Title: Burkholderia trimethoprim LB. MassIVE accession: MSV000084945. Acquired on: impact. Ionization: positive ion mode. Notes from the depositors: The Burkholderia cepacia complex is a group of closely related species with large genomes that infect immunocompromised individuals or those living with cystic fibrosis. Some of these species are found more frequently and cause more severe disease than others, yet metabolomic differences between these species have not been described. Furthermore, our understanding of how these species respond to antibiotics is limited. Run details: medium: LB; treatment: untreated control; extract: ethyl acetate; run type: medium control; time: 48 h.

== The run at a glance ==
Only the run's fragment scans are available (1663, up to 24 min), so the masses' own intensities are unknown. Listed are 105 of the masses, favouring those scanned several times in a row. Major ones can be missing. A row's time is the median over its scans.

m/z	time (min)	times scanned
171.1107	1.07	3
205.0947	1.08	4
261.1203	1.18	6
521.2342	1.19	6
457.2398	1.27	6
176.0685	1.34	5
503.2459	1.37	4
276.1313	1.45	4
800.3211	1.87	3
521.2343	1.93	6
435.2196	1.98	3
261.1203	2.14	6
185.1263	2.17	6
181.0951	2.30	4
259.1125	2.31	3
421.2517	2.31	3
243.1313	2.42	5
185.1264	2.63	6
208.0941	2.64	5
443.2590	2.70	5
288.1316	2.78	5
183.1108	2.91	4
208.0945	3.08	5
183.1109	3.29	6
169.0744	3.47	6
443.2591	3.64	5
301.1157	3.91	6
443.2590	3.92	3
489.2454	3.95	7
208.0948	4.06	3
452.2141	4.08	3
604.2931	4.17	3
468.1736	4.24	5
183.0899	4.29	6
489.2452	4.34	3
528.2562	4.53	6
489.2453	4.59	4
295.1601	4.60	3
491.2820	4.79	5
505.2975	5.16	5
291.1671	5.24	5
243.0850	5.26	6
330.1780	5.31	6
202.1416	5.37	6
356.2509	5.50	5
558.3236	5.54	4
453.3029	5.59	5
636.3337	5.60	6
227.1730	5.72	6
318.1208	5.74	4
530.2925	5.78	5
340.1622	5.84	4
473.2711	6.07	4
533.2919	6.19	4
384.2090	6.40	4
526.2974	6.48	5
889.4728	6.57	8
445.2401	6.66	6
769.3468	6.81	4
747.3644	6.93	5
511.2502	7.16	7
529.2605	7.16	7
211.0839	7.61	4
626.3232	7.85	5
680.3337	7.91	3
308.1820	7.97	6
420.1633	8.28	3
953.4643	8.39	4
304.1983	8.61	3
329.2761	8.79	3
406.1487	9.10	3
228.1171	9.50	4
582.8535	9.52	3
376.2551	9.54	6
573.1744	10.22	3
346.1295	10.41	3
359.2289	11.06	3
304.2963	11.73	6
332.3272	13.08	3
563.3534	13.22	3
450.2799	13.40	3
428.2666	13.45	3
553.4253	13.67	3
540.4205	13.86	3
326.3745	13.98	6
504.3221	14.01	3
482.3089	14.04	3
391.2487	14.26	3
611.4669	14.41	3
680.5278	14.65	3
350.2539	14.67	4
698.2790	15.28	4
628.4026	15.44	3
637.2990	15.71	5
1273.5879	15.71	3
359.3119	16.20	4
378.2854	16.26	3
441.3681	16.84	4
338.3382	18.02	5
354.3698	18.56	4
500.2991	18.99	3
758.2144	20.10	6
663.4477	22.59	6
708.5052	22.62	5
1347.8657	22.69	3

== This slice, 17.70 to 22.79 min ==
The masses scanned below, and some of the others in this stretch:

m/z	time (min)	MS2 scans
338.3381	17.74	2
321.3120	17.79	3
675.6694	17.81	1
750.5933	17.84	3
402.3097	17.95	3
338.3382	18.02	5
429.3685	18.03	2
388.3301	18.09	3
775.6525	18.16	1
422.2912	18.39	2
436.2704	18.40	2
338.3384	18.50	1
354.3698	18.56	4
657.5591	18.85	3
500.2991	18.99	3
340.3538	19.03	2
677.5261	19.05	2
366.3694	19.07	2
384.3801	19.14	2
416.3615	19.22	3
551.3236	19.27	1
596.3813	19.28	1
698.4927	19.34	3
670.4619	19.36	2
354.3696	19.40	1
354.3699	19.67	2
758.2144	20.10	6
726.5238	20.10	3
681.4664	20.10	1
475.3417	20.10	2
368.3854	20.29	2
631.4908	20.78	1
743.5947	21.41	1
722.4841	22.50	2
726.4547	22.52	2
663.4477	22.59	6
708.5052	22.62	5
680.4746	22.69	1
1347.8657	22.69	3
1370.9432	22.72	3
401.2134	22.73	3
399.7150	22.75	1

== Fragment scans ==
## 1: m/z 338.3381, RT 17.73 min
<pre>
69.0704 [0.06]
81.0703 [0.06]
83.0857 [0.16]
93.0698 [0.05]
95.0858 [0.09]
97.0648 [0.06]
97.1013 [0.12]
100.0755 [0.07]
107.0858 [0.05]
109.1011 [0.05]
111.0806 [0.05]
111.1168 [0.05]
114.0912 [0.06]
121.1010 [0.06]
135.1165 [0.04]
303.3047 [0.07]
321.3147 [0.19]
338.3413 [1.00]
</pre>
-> Ion C22H44NO+, likely [M+H]+ of C22H43NO; structure open. (p = 0.96). Class: Fatty Acyls.
Peak formulas, by exact mass:
  m/z 338.3413 precursor
  m/z 321.3147 C22H41O+ (loss of NH3)
  m/z 303.3047 C22H39+ (loss of H2O + NH3)
  m/z 135.1165 C10H15+
  m/z 121.1010 C9H13+
  m/z 114.0912 C6H12NO+
  m/z 111.1168 C8H15+
  m/z 111.0806 C7H11O+
  m/z 109.1011 C8H13+
  m/z 107.0858 C8H11+
  m/z 100.0755 C5H10NO+
  m/z 97.1013 C7H13+
  m/z 97.0648 C6H9O+
  m/z 95.0858 C7H11+
  m/z 93.0698 C7H9+
  m/z 83.0857 C6H11+
  m/z 81.0703 C6H9+
  m/z 69.0704 C5H9+

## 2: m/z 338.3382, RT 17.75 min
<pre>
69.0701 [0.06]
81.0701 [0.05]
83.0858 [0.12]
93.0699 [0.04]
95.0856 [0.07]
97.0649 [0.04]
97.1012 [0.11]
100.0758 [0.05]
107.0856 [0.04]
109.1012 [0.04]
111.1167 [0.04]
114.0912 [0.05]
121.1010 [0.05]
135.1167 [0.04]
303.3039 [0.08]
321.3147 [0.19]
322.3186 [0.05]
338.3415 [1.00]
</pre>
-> Ion formula C22H44NO+; adduct and structure open. (p = 1.00). Class: Fatty Acyls.
Peak formulas, by exact mass:
  m/z 338.3415 precursor
  m/z 321.3147 C22H41O+ (loss of NH3)
  m/z 303.3039 C22H39+ (loss of H2O + NH3)
  m/z 135.1167 C10H15+
  m/z 121.1010 C9H13+
  m/z 114.0912 C6H12NO+
  m/z 111.1167 C8H15+
  m/z 109.1012 C8H13+
  m/z 107.0856 C8H11+
  m/z 100.0758 C5H10NO+
  m/z 97.1012 C7H13+
  m/z 97.0649 C6H9O+
  m/z 95.0856 C7H11+
  m/z 93.0699 C7H9+
  m/z 83.0858 C6H11+
  m/z 81.0701 C6H9+
  m/z 69.0701 C5H9+

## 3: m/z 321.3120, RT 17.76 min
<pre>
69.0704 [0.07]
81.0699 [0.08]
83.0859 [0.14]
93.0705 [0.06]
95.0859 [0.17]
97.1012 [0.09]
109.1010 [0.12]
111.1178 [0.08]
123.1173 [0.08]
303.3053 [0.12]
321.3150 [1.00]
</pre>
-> Comes out with scan 1, and together they fit one molecule, C22H43NO, as [M+H]+ there and [M+H-NH3]+ here. So this ion is probably C22H41O+.
Peak formulas, by exact mass:
  m/z 321.3150 precursor
  m/z 303.3053 C22H39+ (loss of H2O)
  m/z 123.1173 C9H15+
  m/z 109.1010 C8H13+
  m/z 97.1012 C7H13+
  m/z 95.0859 C7H11+
  m/z 93.0705 C7H9+
  m/z 83.0859 C6H11+
  m/z 81.0699 C6H9+
  m/z 69.0704 C5H9+

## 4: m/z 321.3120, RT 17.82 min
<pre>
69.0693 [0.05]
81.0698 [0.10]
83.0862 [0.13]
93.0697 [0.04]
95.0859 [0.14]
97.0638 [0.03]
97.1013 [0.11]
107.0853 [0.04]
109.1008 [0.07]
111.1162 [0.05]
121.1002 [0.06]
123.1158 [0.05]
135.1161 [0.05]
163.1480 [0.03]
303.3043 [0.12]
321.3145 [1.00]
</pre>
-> Elutes with scan 1, and together they fit one molecule, C22H43NO, as [M+H]+ there and [M+H-NH3]+ here. So this ion is probably C22H41O+.
Peak formulas, by exact mass:
  m/z 321.3145 precursor
  m/z 303.3043 C22H39+ (loss of H2O)
  m/z 163.1480 C12H19+
  m/z 135.1161 C10H15+
  m/z 123.1158 C9H15+
  m/z 121.1002 C9H13+
  m/z 111.1162 C8H15+
  m/z 109.1008 C8H13+
  m/z 107.0853 C8H11+
  m/z 97.1013 C7H13+
  m/z 97.0638 C6H9O+
  m/z 95.0859 C7H11+
  m/z 93.0697 C7H9+
  m/z 83.0862 C6H11+
  m/z 81.0698 C6H9+
  m/z 69.0693 C5H9+

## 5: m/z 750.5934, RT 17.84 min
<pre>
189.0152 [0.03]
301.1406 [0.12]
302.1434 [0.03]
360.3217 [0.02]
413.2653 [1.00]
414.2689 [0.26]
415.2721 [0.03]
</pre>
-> Formula candidates: C41H85NO8P+, score 0.52. Top candidate: [M+H]+ of C41H84NO8P. If C41H85NO8P+: assigned ions: 413.2653 C19H42O7P+, 301.1406 C11H26O7P+. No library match.

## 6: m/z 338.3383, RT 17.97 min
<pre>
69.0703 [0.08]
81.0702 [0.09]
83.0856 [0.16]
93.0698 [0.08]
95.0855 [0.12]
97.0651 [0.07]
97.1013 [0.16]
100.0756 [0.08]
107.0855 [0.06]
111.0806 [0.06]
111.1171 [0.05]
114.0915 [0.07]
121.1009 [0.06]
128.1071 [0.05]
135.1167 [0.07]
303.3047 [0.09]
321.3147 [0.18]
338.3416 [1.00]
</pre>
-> Ion C22H44NO+, likely [M+H]+ of C22H43NO; structure open. (p = 0.96). Class: Fatty Acyls.
Peak formulas, by exact mass:
  m/z 338.3416 precursor
  m/z 321.3147 C22H41O+ (loss of NH3)
  m/z 303.3047 C22H39+ (loss of H2O + NH3)
  m/z 135.1167 C10H15+
  m/z 128.1071 C7H14NO+
  m/z 121.1009 C9H13+
  m/z 114.0915 C6H12NO+
  m/z 111.1171 C8H15+
  m/z 111.0806 C7H11O+
  m/z 107.0855 C8H11+
  m/z 100.0756 C5H10NO+
  m/z 97.1013 C7H13+
  m/z 97.0651 C6H9O+
  m/z 95.0855 C7H11+
  m/z 93.0698 C7H9+
  m/z 83.0856 C6H11+
  m/z 81.0702 C6H9+
  m/z 69.0703 C5H9+

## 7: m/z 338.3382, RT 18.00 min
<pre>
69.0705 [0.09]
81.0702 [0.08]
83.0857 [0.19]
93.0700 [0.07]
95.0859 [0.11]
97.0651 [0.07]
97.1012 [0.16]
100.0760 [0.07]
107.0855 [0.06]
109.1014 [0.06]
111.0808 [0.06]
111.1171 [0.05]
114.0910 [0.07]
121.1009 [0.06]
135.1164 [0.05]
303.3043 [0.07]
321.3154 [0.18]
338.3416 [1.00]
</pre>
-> Ion C22H44NO+, likely [M+H]+ of C22H43NO; structure open. (p = 0.96). Class: Fatty Acyls.
Peak formulas, by exact mass:
  m/z 338.3416 precursor
  m/z 321.3154 C22H41O+ (loss of NH3)
  m/z 303.3043 C22H39+ (loss of H2O + NH3)
  m/z 135.1164 C10H15+
  m/z 121.1009 C9H13+
  m/z 114.0910 C6H12NO+
  m/z 111.1171 C8H15+
  m/z 111.0808 C7H11O+
  m/z 109.1014 C8H13+
  m/z 107.0855 C8H11+
  m/z 100.0760 C5H10NO+
  m/z 97.1012 C7H13+
  m/z 97.0651 C6H9O+
  m/z 95.0859 C7H11+
  m/z 93.0700 C7H9+
  m/z 83.0857 C6H11+
  m/z 81.0702 C6H9+
  m/z 69.0705 C5H9+

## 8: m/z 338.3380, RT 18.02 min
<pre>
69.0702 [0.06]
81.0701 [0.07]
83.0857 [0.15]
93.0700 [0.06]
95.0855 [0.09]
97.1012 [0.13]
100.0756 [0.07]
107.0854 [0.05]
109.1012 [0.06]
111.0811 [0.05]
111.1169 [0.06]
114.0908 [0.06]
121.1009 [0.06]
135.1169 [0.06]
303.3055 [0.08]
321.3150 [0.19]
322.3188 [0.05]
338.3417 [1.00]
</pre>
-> Ion C22H44NO+, likely [M+H]+ of C22H43NO; structure open. (p = 0.96). Class: Fatty Acyls.
Peak formulas, by exact mass:
  m/z 338.3417 precursor
  m/z 321.3150 C22H41O+ (loss of NH3)
  m/z 303.3055 C22H39+ (loss of H2O + NH3)
  m/z 135.1169 C10H15+
  m/z 121.1009 C9H13+
  m/z 114.0908 C6H12NO+
  m/z 111.1169 C8H15+
  m/z 111.0811 C7H11O+
  m/z 109.1012 C8H13+
  m/z 107.0854 C8H11+
  m/z 100.0756 C5H10NO+
  m/z 97.1012 C7H13+
  m/z 95.0855 C7H11+
  m/z 93.0700 C7H9+
  m/z 83.0857 C6H11+
  m/z 81.0701 C6H9+
  m/z 69.0702 C5H9+

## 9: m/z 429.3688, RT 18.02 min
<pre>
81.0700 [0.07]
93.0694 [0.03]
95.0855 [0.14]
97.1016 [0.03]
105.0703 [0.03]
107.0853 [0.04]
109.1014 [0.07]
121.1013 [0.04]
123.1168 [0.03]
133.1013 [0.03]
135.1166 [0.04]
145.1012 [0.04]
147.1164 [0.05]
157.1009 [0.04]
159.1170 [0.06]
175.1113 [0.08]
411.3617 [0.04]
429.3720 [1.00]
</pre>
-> Ion C29H49O2+, likely [M+H]+ of C29H48O2; structure open. (p = 0.84). Class: Steroids and steroid derivatives.
Chance of each structure for C29H48O2 [M+H]+:
  0.23 CCC(CCC(C)C1CCC2C3C(=O)C=C4CC(O)CCC4(C)C3CCC12C)C(C)C
  0.10 6alpha-hydroxystigmast-4-en-3-one, CCC(CCC(C)C1CCC2C3CC(O)C4=CC(=O)CCC4(C)C3CCC12C)C(C)C
  0.05 CCC(CCC(C)C1CCC2C3C(C=O)=C4CC(O)CCC4(C)C3CCC12C)C(C)C
  0.62 other
Peak formulas, by exact mass:
  m/z 429.3720 precursor
  m/z 411.3617 C29H47O+ (loss of H2O)
  m/z 175.1113 C12H15O+
  m/z 159.1170 C12H15+
  m/z 157.1009 C12H13+
  m/z 147.1164 C11H15+
  m/z 145.1012 C11H13+
  m/z 135.1166 C10H15+
  m/z 133.1013 C10H13+
  m/z 123.1168 C9H15+
  m/z 121.1013 C9H13+
  m/z 109.1014 C8H13+
  m/z 107.0853 C8H11+
  m/z 105.0703 C8H9+
  m/z 97.1016 C7H13+
  m/z 95.0855 C7H11+
  m/z 93.0694 C7H9+
  m/z 81.0700 C6H9+

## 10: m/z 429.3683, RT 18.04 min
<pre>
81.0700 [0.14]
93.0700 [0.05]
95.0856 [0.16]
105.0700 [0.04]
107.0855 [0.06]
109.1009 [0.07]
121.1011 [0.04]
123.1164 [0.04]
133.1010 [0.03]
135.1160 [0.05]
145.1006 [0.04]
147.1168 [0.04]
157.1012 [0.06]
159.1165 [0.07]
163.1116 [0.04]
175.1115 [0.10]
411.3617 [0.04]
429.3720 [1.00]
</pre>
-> Ion C29H49O2+, likely [M+H]+ of C29H48O2; structure open. (p = 0.95). Class: Steroids and steroid derivatives.
Chance of each structure for C29H48O2 [M+H]+:
  0.46 CCC(CCC(C)C1CCC2C3C(=O)C=C4CC(O)CCC4(C)C3CCC12C)C(C)C
  0.08 Stigmastane-3,6-dione, CCC(CCC(C)C1CCC2C3CC(=O)C4CC(=O)CCC4(C)C3CCC12C)C(C)C
  0.04 CCC(CCC(C)C1CCC2C3C(C=O)=C4CC(O)CCC4(C)C3CCC12C)C(C)C
  0.03 CCC(CCC(C)C1CCC2C3C(=O)C(=O)C4CCCCC4(C)C3CCC12C)C(C)C
  0.39 other
Peak formulas, by exact mass:
  m/z 429.3720 precursor
  m/z 411.3617 C29H47O+ (loss of H2O)
  m/z 175.1115 C12H15O+
  m/z 163.1116 C11H15O+
  m/z 159.1165 C12H15+
  m/z 157.1012 C12H13+
  m/z 147.1168 C11H15+
  m/z 145.1006 C11H13+
  m/z 135.1160 C10H15+
  m/z 133.1010 C10H13+
  m/z 123.1164 C9H15+
  m/z 121.1011 C9H13+
  m/z 109.1009 C8H13+
  m/z 107.0855 C8H11+
  m/z 105.0700 C8H9+
  m/z 95.0856 C7H11+
  m/z 93.0700 C7H9+
  m/z 81.0700 C6H9+

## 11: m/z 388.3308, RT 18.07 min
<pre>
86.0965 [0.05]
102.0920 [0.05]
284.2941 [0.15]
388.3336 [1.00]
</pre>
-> Ion C23H47ClNO+, likely [M+H]+ of C23H46ClNO; structure open. (p = 0.91). Class: Fatty Acyls. This scan alone may not settle the call.
Chance of each structure for C23H46ClNO [M+H]+:
  0.20 CCCCCCCCCCCCCCCCCC(=O)NCCCCCCl (in silico)
  0.80 other
Peak formulas, by exact mass:
  m/z 388.3336 precursor
  m/z 284.2941 C18H38NO+
  m/z 102.0920 C5H12NO+
  m/z 86.0965 C5H12N+

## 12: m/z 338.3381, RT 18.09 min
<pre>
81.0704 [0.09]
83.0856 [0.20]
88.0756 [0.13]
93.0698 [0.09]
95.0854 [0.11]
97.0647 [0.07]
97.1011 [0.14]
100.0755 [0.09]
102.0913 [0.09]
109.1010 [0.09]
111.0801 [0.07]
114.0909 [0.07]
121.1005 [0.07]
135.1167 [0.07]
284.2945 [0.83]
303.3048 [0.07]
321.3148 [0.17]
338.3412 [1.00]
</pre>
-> Tentatively the lipid FA 22:1 amide (C22H43NO, [M+H]+). (p = 0.68).
Peak formulas, by exact mass:
  m/z 338.3412 precursor
  m/z 321.3148 C22H41O+ (loss of NH3)
  m/z 303.3048 C22H39+ (loss of H2O + NH3)
  m/z 284.2945 C18H38NO+ (loss of C4H6)
  m/z 135.1167 C10H15+
  m/z 121.1005 C9H13+
  m/z 114.0909 C6H12NO+
  m/z 111.0801 C7H11O+
  m/z 109.1010 C8H13+
  m/z 102.0913 C5H12NO+
  m/z 100.0755 C5H10NO+
  m/z 97.1011 C7H13+
  m/z 97.0647 C6H9O+
  m/z 95.0854 C7H11+
  m/z 93.0698 C7H9+
  m/z 88.0756 C4H10NO+
  m/z 83.0856 C6H11+
  m/z 81.0704 C6H9+

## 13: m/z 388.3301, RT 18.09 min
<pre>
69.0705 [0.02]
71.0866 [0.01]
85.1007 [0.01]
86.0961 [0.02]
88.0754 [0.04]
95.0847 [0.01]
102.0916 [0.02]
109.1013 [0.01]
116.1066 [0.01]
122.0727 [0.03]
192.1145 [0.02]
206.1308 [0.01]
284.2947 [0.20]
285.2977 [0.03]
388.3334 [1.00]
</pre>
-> Ion C23H47ClNO+, likely [M+H]+ of C23H46ClNO; structure open. (p = 0.98). Class: Fatty Acyls.
Chance of each structure for C23H46ClNO [M+H]+:
  0.22 CCCCCCCCCCCCCCCCCC(=O)NCCCCCCl (in silico)
  0.78 other
Peak formulas, by exact mass:
  m/z 388.3334 precursor
  m/z 284.2947 C18H38NO+
  m/z 206.1308 C10H21ClNO+
  m/z 192.1145 C9H19ClNO+
  m/z 122.0727 C5H13ClN+
  m/z 116.1066 C6H14NO+
  m/z 102.0916 C5H12NO+
  m/z 95.0847 C7H11+
  m/z 88.0754 C4H10NO+
  m/z 86.0961 C5H12N+
  m/z 85.1007 C6H13+
  m/z 69.0705 C5H9+

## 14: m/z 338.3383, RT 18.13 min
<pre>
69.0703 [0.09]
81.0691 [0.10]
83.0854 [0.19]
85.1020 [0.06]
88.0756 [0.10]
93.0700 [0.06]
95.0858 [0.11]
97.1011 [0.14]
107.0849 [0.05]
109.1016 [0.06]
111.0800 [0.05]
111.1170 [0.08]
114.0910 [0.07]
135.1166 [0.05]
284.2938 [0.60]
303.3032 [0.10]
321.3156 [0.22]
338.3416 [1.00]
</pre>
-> Ion C22H44NO+, likely [M+H]+ of C22H43NO; structure open. (p = 0.72).
Peak formulas, by exact mass:
  m/z 338.3416 precursor
  m/z 321.3156 C22H41O+ (loss of NH3)
  m/z 303.3032 C22H39+ (loss of H2O + NH3)
  m/z 284.2938 C18H38NO+ (loss of C4H6)
  m/z 135.1166 C10H15+
  m/z 114.0910 C6H12NO+
  m/z 111.1170 C8H15+
  m/z 111.0800 C7H11O+
  m/z 109.1016 C8H13+
  m/z 107.0849 C8H11+
  m/z 97.1011 C7H13+
  m/z 95.0858 C7H11+
  m/z 93.0700 C7H9+
  m/z 88.0756 C4H10NO+
  m/z 85.1020 C6H13+
  m/z 83.0854 C6H11+
  m/z 81.0691 C6H9+
  m/z 69.0703 C5H9+

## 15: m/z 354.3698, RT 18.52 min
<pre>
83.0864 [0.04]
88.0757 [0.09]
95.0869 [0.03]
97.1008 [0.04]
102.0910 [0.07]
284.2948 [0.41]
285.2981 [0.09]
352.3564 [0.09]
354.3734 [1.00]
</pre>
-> Ion C23H48NO+, likely [M+H]+ of C23H47NO; structure open. (p = 0.96). Class: Fatty Acyls.
Peak formulas, by exact mass:
  m/z 354.3734 precursor
  m/z 284.2948 C18H38NO+ (loss of C5H10)
  m/z 102.0910 C5H12NO+
  m/z 97.1008 C7H13+
  m/z 88.0757 C4H10NO+
  m/z 83.0864 C6H11+

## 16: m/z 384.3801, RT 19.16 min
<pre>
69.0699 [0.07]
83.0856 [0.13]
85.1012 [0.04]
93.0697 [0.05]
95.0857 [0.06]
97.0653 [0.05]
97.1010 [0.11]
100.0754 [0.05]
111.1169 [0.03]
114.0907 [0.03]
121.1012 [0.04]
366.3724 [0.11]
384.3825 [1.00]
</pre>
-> Ion formula C24H50NO2+; adduct and structure open. (p = 0.98). Class: Fatty Acyls.
Chance of each structure for C24H49NO2 [M+H]+:
  0.11 24-hydroxytetracosanamide, NC(=O)CCCCCCCCCCCCCCCCCCCCCCCO
  0.05 24-aminotetracosanoic acid, NCCCCCCCCCCCCCCCCCCCCCCCC(=O)O
  0.84 other
Peak formulas, by exact mass:
  m/z 384.3825 precursor
  m/z 366.3724 C24H48NO+ (loss of H2O)
  m/z 121.1012 C9H13+
  m/z 114.0907 C6H12NO+
  m/z 111.1169 C8H15+
  m/z 100.0754 C5H10NO+
  m/z 97.1010 C7H13+
  m/z 97.0653 C6H9O+
  m/z 95.0857 C7H11+
  m/z 93.0697 C7H9+
  m/z 85.1012 C6H13+
  m/z 83.0856 C6H11+
  m/z 69.0699 C5H9+

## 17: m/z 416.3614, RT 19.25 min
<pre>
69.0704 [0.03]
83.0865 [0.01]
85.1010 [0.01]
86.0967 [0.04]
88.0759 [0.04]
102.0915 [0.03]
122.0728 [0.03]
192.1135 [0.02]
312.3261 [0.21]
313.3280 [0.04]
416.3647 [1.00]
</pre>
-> Ion C25H51ClNO+, likely [M+H]+ of C25H50ClNO; structure open. (p = 0.97). Class: Fatty Acyls.
Chance of each structure for C25H50ClNO [M+H]+:
  0.21 CCCCCCCCCCCCCCCCCCCC(=O)NCCCCCCl (in silico)
  0.79 other
Peak formulas, by exact mass:
  m/z 416.3647 precursor
  m/z 312.3261 C20H42NO+
  m/z 122.0728 C5H13ClN+
  m/z 102.0915 C5H12NO+
  m/z 88.0759 C4H10NO+
  m/z 86.0967 C5H12N+
  m/z 85.1010 C6H13+
  m/z 69.0704 C5H9+

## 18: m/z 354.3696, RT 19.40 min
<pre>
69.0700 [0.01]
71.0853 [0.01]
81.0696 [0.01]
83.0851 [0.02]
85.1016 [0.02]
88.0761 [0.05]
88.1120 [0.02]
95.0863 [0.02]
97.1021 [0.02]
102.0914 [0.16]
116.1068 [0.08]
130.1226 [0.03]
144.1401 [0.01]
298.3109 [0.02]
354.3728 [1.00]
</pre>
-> Ion C23H48NO+, likely [M+H]+ of C23H47NO; structure open. (p = 0.93). Class: Fatty Acyls.
Chance of each structure for C23H47NO [M+H]+:
  0.11 N,N-dimethylhenicosanamide, CCCCCCCCCCCCCCCCCCCCC(=O)N(C)C
  0.03 N-methyldocosanamide, CCCCCCCCCCCCCCCCCCCCCC(=O)NC
  0.86 other
Peak formulas, by exact mass:
  m/z 354.3728 precursor
  m/z 298.3109 C19H40NO+ (loss of C4H8)
  m/z 130.1226 C7H16NO+
  m/z 116.1068 C6H14NO+
  m/z 102.0914 C5H12NO+
  m/z 95.0863 C7H11+
  m/z 88.1120 C5H14N+
  m/z 88.0761 C4H10NO+
  m/z 85.1016 C6H13+
  m/z 83.0851 C6H11+
  m/z 81.0696 C6H9+
  m/z 71.0853 C5H11+
  m/z 69.0700 C5H9+

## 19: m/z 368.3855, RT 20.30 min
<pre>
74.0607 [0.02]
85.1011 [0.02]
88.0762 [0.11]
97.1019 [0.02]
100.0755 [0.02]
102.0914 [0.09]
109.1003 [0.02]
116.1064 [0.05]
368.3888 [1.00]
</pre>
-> Ion C24H50NO+, likely [M+H]+ of C24H49NO; structure open. (p = 0.96). Class: Fatty Acyls.
Chance of each structure for C24H49NO [M+H]+:
  0.45 tetracosanamide, CCCCCCCCCCCCCCCCCCCCCCCC(N)=O
  0.55 other
Peak formulas, by exact mass:
  m/z 368.3888 precursor
  m/z 116.1064 C6H14NO+
  m/z 109.1003 C8H13+
  m/z 102.0914 C5H12NO+
  m/z 100.0755 C5H10NO+
  m/z 97.1019 C7H13+
  m/z 88.0762 C4H10NO+
  m/z 85.1011 C6H13+
  m/z 74.0607 C3H8NO+

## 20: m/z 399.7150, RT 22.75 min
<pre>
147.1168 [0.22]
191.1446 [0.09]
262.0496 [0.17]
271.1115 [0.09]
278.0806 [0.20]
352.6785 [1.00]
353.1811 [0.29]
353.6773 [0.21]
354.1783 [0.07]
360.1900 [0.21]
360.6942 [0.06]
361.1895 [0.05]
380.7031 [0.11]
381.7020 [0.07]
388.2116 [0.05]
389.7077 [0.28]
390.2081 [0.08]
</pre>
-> Losses from the precursor: C2H6O to 353.6773. Low-mass fragments fit 147.1168 C11H15+. Formula: undetermined. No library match.

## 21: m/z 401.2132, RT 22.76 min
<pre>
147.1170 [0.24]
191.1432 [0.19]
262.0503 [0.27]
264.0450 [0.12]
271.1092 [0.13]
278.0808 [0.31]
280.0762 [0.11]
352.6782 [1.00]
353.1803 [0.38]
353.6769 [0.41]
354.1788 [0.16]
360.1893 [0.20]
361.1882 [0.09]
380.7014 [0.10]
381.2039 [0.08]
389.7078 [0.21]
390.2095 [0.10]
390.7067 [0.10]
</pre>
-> Likely metal adduct ion. (p = 0.53)

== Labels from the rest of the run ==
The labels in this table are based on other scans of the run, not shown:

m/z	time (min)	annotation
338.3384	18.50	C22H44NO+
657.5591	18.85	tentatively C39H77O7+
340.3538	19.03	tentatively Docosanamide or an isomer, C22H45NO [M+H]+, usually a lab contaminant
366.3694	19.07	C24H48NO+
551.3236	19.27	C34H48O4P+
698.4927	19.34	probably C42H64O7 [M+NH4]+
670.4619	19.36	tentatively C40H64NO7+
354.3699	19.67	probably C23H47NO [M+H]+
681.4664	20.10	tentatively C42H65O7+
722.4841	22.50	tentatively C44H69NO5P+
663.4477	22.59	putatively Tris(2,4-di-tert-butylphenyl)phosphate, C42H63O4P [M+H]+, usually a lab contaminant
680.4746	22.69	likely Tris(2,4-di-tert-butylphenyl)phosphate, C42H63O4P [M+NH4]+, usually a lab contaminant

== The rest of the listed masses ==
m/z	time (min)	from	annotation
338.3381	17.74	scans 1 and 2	probably C22H43NO [M+H]+
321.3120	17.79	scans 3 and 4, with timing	probably [M+H-NH3]+ of the molecule that gives 338.3381 (C22H43NO)
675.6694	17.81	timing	probably [2M+H]+ of the molecule that gives 338.3381 (C22H43NO)
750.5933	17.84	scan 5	unknown
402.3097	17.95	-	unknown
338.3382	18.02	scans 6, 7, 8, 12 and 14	tentatively FA 22:1 amide, C22H43NO [M+H]+, usually a lab contaminant
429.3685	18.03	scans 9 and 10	probably C29H48O2 [M+H]+
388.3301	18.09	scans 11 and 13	probably C23H46ClNO [M+H]+
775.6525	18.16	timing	probably [2M+H]+ of the molecule that gives 388.3301 (C23H46ClNO)
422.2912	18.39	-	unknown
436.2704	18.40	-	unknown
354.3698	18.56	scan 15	probably C23H47NO [M+H]+
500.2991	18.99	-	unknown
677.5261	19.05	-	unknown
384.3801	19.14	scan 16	C24H50NO2+
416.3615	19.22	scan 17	probably C25H50ClNO [M+H]+
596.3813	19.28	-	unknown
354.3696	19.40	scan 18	probably C23H47NO [M+H]+
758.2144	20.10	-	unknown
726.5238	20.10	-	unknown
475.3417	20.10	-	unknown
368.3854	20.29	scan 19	probably C24H49NO [M+H]+
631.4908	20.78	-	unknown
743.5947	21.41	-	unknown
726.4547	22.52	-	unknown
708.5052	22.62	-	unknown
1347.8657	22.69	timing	probably [2M+Na]+ of the molecule that gives 680.4746 (likely Tris(2,4-di-tert-butylphenyl)phosphate), usually a lab contaminant
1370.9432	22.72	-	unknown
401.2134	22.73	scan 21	probably a metal adduct ion
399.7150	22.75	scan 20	unknown

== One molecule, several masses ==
- At 17.74 min, 3 masses probably come from one molecule, C22H43NO: 338.3381 [M+H]+, 675.6694 [2M+H]+ and 321.3120 [M+H-NH3]+.
- At 18.09 min, 2 masses probably come from one molecule, C23H46ClNO: 388.3301 [M+H]+ and 775.6525 [2M+H]+.
- At 22.69 min, 2 masses probably come from one molecule, likely Tris(2,4-di-tert-butylphenyl)phosphate (C42H63O4P), usually a lab contaminant: 680.4746 [M+NH4]+ and 1347.8657 [2M+Na]+.